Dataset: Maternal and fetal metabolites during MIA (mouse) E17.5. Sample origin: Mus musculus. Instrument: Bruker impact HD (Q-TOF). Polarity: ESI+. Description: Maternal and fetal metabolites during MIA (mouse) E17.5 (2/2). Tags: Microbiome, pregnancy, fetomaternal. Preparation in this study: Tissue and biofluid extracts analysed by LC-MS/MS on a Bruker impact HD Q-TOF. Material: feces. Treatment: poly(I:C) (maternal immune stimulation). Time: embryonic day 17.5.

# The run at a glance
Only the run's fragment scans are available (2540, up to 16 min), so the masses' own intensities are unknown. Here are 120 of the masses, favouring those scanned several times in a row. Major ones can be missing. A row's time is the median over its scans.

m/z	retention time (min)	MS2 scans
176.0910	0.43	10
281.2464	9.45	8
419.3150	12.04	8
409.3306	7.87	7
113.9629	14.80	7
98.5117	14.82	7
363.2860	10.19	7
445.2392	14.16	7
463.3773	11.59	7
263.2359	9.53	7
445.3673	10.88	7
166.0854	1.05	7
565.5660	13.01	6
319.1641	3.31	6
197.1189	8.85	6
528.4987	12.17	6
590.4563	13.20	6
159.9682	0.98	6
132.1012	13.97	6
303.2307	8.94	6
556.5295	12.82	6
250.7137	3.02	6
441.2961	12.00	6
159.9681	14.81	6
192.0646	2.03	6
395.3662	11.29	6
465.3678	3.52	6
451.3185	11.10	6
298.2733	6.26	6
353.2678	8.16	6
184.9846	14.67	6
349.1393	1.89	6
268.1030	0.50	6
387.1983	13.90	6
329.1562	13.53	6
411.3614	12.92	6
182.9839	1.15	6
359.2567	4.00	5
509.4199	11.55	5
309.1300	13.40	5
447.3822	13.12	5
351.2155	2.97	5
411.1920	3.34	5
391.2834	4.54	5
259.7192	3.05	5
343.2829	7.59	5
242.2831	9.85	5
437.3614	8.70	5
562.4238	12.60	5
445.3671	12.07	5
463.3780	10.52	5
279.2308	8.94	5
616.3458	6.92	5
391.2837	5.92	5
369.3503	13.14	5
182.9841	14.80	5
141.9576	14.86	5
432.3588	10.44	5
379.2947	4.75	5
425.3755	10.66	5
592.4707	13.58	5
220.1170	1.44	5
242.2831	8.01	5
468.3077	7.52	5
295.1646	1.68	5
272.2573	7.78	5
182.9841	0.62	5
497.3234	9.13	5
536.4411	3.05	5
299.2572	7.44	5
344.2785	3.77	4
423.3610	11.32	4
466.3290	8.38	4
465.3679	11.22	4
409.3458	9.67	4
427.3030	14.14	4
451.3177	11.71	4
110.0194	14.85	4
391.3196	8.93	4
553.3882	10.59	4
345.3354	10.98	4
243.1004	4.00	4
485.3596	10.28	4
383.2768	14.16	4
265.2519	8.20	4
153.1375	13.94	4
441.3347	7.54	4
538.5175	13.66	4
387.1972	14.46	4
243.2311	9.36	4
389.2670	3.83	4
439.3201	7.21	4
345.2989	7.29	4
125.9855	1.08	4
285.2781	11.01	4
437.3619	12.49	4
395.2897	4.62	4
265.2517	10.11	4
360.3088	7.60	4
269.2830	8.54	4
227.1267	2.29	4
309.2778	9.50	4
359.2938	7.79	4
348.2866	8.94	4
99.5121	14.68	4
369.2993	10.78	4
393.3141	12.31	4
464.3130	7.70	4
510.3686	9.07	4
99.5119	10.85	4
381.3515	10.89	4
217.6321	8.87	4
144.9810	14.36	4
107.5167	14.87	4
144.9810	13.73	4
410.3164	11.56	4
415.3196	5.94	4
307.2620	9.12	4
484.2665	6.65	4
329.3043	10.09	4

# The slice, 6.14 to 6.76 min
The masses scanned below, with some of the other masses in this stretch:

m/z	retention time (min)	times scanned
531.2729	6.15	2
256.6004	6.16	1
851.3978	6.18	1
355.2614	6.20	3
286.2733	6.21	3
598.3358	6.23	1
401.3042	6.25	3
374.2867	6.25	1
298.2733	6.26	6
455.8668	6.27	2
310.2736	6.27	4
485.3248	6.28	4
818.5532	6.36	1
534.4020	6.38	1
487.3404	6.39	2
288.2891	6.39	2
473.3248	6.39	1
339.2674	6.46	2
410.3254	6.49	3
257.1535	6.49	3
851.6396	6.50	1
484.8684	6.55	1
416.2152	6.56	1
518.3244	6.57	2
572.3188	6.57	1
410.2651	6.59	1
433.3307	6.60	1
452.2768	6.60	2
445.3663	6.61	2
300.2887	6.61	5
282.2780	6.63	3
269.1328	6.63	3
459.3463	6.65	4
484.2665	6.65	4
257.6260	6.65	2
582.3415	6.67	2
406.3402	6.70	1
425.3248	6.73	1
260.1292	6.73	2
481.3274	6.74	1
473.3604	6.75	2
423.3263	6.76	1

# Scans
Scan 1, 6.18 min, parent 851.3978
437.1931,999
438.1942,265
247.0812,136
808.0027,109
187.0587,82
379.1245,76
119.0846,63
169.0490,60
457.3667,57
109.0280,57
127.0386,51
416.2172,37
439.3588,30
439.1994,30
Best ion formula, uncertain: C48H60NaO12+. (p = 0.79).
Assigned peaks:
m/z 109.0280 C6H5O2+
m/z 119.0846 C9H11+
m/z 127.0386 C6H7O3+
m/z 169.0490 C8H9O4+
m/z 187.0587 C8H11O5+
m/z 247.0812 C10H15O7+
m/z 457.3667 C30H49O3+

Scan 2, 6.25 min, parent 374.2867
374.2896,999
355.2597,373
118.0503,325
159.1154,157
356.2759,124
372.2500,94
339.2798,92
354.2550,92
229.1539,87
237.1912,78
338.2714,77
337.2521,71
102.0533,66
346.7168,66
Neutral losses: H2O to 356.2759. By mass alone: 159.1154 C12H15+, 102.0533 C4H8NO2+.

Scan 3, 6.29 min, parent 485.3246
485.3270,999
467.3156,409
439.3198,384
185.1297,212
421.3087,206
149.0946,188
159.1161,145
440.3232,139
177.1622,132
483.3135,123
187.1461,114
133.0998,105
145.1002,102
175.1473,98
C30H45O5+; most likely C30H44O5 as [M+H]+. No structure assigned. (p = 0.82). Likely class: Prenol lipids.
Assigned peaks:
m/z 133.0998 C10H13+
m/z 145.1002 C11H13+
m/z 149.0946 C10H13O+
m/z 159.1161 C12H15+
m/z 175.1473 C13H19+
m/z 177.1622 C13H21+
m/z 187.1461 C14H19+
m/z 421.3087 C29H41O2+ (loss of CH2O2 + H2O)
m/z 439.3198 C29H43O3+ (loss of CH2O2)
m/z 467.3156 C30H43O4+ (loss of H2O)
m/z 485.3270 precursor

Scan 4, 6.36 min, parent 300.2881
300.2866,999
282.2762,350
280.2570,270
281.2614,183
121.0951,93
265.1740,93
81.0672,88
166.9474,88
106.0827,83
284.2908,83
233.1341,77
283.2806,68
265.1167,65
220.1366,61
Ion formula C18H38NO2+; adduct and structure open.

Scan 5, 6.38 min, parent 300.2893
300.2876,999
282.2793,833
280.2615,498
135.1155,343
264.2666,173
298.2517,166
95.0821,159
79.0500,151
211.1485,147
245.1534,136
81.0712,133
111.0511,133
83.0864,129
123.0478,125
Ion formula C18H38NO2+; adduct and structure open.

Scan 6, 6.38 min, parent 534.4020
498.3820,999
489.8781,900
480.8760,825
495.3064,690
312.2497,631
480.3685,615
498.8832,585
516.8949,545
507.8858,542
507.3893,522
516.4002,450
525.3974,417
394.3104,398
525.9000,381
Neutral losses: HCN to 507.3893, 2 H2O to 498.3820, 3 H2O to 480.3685.

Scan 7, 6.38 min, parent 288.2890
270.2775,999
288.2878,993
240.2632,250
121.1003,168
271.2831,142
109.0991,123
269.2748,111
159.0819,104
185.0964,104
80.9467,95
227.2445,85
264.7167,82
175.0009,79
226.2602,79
C17H38NO2+; most likely C17H37NO2 as [M+H]+. No structure assigned. (p = 0.81).
Assigned peaks:
m/z 121.1003 C9H13+
m/z 270.2775 C17H36NO+ (loss of H2O)
m/z 288.2878 precursor

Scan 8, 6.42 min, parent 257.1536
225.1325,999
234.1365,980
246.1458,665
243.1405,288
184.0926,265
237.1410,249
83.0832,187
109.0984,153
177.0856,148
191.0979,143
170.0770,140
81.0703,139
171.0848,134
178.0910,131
By mass alone: 81.0703 C6H9+.

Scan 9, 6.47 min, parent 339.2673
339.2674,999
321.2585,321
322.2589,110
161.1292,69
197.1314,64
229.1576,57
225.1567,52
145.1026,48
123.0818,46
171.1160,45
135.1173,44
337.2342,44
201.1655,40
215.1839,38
Best ion formula, uncertain: C24H35O+.

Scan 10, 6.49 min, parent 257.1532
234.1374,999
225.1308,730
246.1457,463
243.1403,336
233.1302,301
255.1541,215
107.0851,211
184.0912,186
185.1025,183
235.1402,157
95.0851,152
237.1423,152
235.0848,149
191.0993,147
By mass alone: 107.0851 C8H11+, 95.0851 C7H11+.

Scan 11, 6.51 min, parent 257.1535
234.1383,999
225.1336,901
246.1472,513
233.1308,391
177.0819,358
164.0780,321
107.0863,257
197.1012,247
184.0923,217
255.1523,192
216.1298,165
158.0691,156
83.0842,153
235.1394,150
By mass alone: 83.0842 C6H11+.

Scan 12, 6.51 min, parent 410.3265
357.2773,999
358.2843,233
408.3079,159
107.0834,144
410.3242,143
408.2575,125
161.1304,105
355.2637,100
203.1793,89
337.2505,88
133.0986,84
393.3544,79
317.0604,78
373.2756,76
Tentatively Hyodeoxycholic acid, CC(CCC(=O)O)C1CCC2C3CC(O)C4CC(O)CCC4(C)C3CCC12C or a related isomer (C24H40O4, [M+NH4]+). (p = 0.55). Likely class: Steroids and steroid derivatives.
Structure candidates for C24H40O4 [M+NH4]+, most likely first:
Hyodeoxycholic acid, CC(CCC(=O)O)C1CCC2C3CC(O)C4CC(O)CCC4(C)C3CCC12C 7%
ChenoDeoxyCholic acid, CC(CCC(=O)O)C1CCC2C3C(O)CC4CC(O)CCC4(C)C3CCC12C 5%
Deoxycholic acid, CC(CCC(=O)O)C1CCC2C3CCC4CC(O)CCC4(C)C3CC(O)C12C 3%
something else 85%
Assigned peaks:
m/z 203.1793 C15H23+
m/z 357.2773 C24H37O2+ (loss of 2 H2O + NH3)
m/z 358.2843 C24H38O2+•
m/z 410.3242 precursor

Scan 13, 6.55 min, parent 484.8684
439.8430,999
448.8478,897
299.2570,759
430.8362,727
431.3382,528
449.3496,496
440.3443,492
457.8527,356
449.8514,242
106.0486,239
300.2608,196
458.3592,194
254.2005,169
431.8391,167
Neutral losses: 2 H2O to 448.8478, 3 H2O to 430.8362. By mass alone: 106.0486 C3H8NO3+.

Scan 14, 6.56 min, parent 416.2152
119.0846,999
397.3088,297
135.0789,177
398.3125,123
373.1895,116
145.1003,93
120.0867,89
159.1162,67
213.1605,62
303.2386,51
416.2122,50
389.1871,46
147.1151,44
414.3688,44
By mass alone: 159.1162 C12H15+, 145.1003 C11H13+, 119.0846 C9H11+.

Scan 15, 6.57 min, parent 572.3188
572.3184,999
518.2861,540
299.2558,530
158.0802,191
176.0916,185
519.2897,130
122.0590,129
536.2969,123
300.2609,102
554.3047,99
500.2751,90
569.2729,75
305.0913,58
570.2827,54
Neutral losses: H2O to 554.3047, 2 H2O to 536.2969, 3 H2O to 518.2861.

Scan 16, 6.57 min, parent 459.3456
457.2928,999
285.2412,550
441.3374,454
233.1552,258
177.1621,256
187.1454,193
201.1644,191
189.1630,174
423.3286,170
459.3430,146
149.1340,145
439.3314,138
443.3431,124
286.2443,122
Best ion formula, uncertain: C29H47O4+. A better scan would help confirm this.

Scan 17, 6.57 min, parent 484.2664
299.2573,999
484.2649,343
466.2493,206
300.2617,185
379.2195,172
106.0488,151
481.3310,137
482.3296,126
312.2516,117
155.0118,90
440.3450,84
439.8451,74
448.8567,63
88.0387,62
By mass alone: 106.0488 C3H8NO3+, 88.0387 C3H6NO2+.

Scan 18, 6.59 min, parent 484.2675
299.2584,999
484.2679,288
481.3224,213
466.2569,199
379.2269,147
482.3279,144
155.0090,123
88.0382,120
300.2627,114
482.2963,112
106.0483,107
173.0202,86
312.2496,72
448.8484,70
Tentatively the lipid LPS 15:0 (C21H42NO9P, [M+H]+). (p = 0.52).
Assigned peaks:
m/z 88.0382 C3H6NO2+
m/z 106.0483 C3H8NO3+
m/z 155.0090 C3H8O5P+
m/z 173.0202 C3H10O6P+
m/z 299.2584 C18H35O3+
m/z 312.2496 C18H34NO3+
m/z 466.2569 C21H41NO8P+ (loss of H2O)
m/z 484.2679 precursor

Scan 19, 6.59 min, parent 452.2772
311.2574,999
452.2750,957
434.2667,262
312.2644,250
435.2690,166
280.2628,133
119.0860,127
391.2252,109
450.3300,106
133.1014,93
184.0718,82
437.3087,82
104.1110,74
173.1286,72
Best ion formula, uncertain: C21H43NO7P+. (p = 0.75). Likely class: Glycerophospholipids.
Assigned peaks:
m/z 133.1014 C10H13+
m/z 184.0718 C5H15NO4P+
m/z 280.2628 C18H34NO+
m/z 311.2574 C19H35O3+
m/z 434.2667 C21H41NO6P+ (loss of H2O)
m/z 452.2750 precursor

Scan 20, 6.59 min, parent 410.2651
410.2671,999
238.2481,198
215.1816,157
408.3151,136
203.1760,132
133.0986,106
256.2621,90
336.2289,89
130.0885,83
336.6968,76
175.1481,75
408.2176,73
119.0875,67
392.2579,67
Unassigned.

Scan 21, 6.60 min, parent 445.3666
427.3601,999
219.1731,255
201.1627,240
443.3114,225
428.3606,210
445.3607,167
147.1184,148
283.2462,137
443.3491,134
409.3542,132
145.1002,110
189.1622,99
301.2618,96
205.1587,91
C29H49O3+; most likely C29H48O3 as [M+H]+. No structure assigned.

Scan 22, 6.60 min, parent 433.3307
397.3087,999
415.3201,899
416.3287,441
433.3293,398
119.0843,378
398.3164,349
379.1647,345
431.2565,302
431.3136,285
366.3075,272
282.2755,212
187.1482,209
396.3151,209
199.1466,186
Ion formula C27H45O4+; adduct and structure open.

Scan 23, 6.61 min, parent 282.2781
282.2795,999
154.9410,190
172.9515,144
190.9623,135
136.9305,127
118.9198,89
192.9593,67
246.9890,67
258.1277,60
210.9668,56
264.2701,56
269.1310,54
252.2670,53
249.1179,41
Best ion formula, uncertain: C18H36NO+.

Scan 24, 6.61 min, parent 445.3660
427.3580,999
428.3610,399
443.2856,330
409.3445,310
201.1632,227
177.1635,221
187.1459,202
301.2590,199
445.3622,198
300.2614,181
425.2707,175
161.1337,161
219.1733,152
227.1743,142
Ion formula C29H49O3+; adduct and structure open.

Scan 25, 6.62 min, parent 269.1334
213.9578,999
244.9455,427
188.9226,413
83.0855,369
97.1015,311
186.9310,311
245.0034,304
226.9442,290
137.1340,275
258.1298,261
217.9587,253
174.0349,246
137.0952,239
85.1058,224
By mass alone: 97.1015 C7H13+, 83.0855 C6H11+.

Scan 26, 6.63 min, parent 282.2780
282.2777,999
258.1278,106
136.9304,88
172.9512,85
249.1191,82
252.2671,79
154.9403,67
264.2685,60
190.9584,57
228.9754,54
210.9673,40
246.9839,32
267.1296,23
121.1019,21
Best ion formula, uncertain: C18H36NO+.

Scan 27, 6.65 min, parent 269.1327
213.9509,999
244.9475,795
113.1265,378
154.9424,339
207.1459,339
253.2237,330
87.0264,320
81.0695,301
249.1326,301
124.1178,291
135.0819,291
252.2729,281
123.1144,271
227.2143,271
By mass alone: 81.0695 C6H9+.

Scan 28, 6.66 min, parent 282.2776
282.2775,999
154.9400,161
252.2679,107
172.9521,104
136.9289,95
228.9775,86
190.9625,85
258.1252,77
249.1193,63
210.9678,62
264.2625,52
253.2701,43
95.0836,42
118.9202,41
Best ion formula, uncertain: C18H36NO+. A better scan would help confirm this.

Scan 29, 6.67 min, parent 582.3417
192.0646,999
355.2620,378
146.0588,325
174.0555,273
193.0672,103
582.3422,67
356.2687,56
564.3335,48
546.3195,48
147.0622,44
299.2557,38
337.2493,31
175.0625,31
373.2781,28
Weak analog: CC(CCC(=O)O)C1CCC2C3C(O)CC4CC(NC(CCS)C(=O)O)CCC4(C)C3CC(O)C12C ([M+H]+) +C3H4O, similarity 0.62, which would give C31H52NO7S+.

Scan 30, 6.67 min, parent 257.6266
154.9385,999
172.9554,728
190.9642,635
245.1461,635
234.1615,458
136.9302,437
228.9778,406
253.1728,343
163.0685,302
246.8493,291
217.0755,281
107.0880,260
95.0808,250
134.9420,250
Unknown.

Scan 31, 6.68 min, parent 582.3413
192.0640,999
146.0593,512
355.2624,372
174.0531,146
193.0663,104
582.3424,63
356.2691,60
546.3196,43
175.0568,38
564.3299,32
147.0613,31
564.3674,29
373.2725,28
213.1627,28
Formula candidates: C31H52NO7S+ 0.34. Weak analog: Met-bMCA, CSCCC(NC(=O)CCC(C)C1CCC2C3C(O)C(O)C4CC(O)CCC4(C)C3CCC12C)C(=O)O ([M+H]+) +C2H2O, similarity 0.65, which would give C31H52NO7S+.

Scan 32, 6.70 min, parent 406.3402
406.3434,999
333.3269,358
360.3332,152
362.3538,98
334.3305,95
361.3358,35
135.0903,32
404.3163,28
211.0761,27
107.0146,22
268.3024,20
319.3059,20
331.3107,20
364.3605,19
Neutral losses: CH2O2 to 360.3332. By mass alone: 135.0903 C8H11N2+.

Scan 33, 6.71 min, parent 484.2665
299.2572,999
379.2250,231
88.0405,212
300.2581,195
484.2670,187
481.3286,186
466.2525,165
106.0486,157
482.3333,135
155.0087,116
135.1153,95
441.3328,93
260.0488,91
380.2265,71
Neutral losses: H2O to 466.2525. By mass alone: 106.0486 C3H8NO3+.

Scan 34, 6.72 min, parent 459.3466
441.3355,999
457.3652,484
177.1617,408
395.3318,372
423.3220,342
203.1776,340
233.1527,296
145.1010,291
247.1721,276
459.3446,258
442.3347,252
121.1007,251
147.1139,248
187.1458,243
C29H47O4+; most likely C29H46O4 as [M+H]+. No structure assigned. (p = 0.86).
Assigned peaks:
m/z 121.1007 C9H13+
m/z 145.1010 C11H13+
m/z 177.1617 C13H21+
m/z 187.1458 C14H19+
m/z 203.1776 C15H23+
m/z 233.1527 C15H21O2+
m/z 423.3220 C29H43O2+ (loss of 2 H2O)
m/z 441.3355 C29H45O3+ (loss of H2O)
m/z 459.3446 precursor

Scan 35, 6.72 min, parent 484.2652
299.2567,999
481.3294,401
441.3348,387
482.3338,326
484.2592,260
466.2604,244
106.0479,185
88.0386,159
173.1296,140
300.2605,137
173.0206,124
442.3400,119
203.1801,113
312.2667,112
Tentatively the lipid LPS 15:0 (C21H42NO9P, [M+H]+).

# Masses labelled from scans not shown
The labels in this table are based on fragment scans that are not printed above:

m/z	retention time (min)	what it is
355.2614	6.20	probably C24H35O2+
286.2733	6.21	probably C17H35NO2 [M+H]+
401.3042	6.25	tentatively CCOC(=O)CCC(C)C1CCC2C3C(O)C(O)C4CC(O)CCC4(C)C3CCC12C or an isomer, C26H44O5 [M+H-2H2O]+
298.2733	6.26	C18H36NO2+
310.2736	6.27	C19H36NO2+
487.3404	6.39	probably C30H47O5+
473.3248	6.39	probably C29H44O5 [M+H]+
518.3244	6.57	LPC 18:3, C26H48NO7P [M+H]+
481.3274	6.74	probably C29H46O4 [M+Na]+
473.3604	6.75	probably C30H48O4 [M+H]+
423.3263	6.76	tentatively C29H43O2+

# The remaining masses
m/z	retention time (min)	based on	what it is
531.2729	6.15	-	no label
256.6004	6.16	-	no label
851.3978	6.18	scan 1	tentatively C48H60NaO12+
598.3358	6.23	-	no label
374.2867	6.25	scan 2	no label
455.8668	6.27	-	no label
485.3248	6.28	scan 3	probably C30H44O5 [M+H]+
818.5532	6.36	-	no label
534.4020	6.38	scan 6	no label
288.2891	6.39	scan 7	probably C17H37NO2 [M+H]+
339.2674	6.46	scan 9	tentatively C24H35O+
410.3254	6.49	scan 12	tentatively Hyodeoxycholic acid or an isomer, C24H40O4 [M+NH4]+
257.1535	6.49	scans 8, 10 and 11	no label
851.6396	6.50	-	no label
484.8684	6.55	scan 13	no label
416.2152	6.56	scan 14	no label
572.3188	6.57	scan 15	no label
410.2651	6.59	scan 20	no label
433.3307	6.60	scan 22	probably C27H45O4+
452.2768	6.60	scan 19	tentatively C21H43NO7P+
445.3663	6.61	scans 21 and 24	probably C29H48O3 [M+H]+
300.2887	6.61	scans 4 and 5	probably C18H38NO2+
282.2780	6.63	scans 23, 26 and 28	tentatively C18H36NO+
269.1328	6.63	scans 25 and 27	no label
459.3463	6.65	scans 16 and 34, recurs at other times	probably C29H46O4 [M+H]+ (perhaps background, or a peak's tail)
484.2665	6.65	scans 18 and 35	tentatively LPS 15:0, C21H42NO9P [M+H]+
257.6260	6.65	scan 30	no label
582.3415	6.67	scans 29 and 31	no label
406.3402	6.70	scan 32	no label
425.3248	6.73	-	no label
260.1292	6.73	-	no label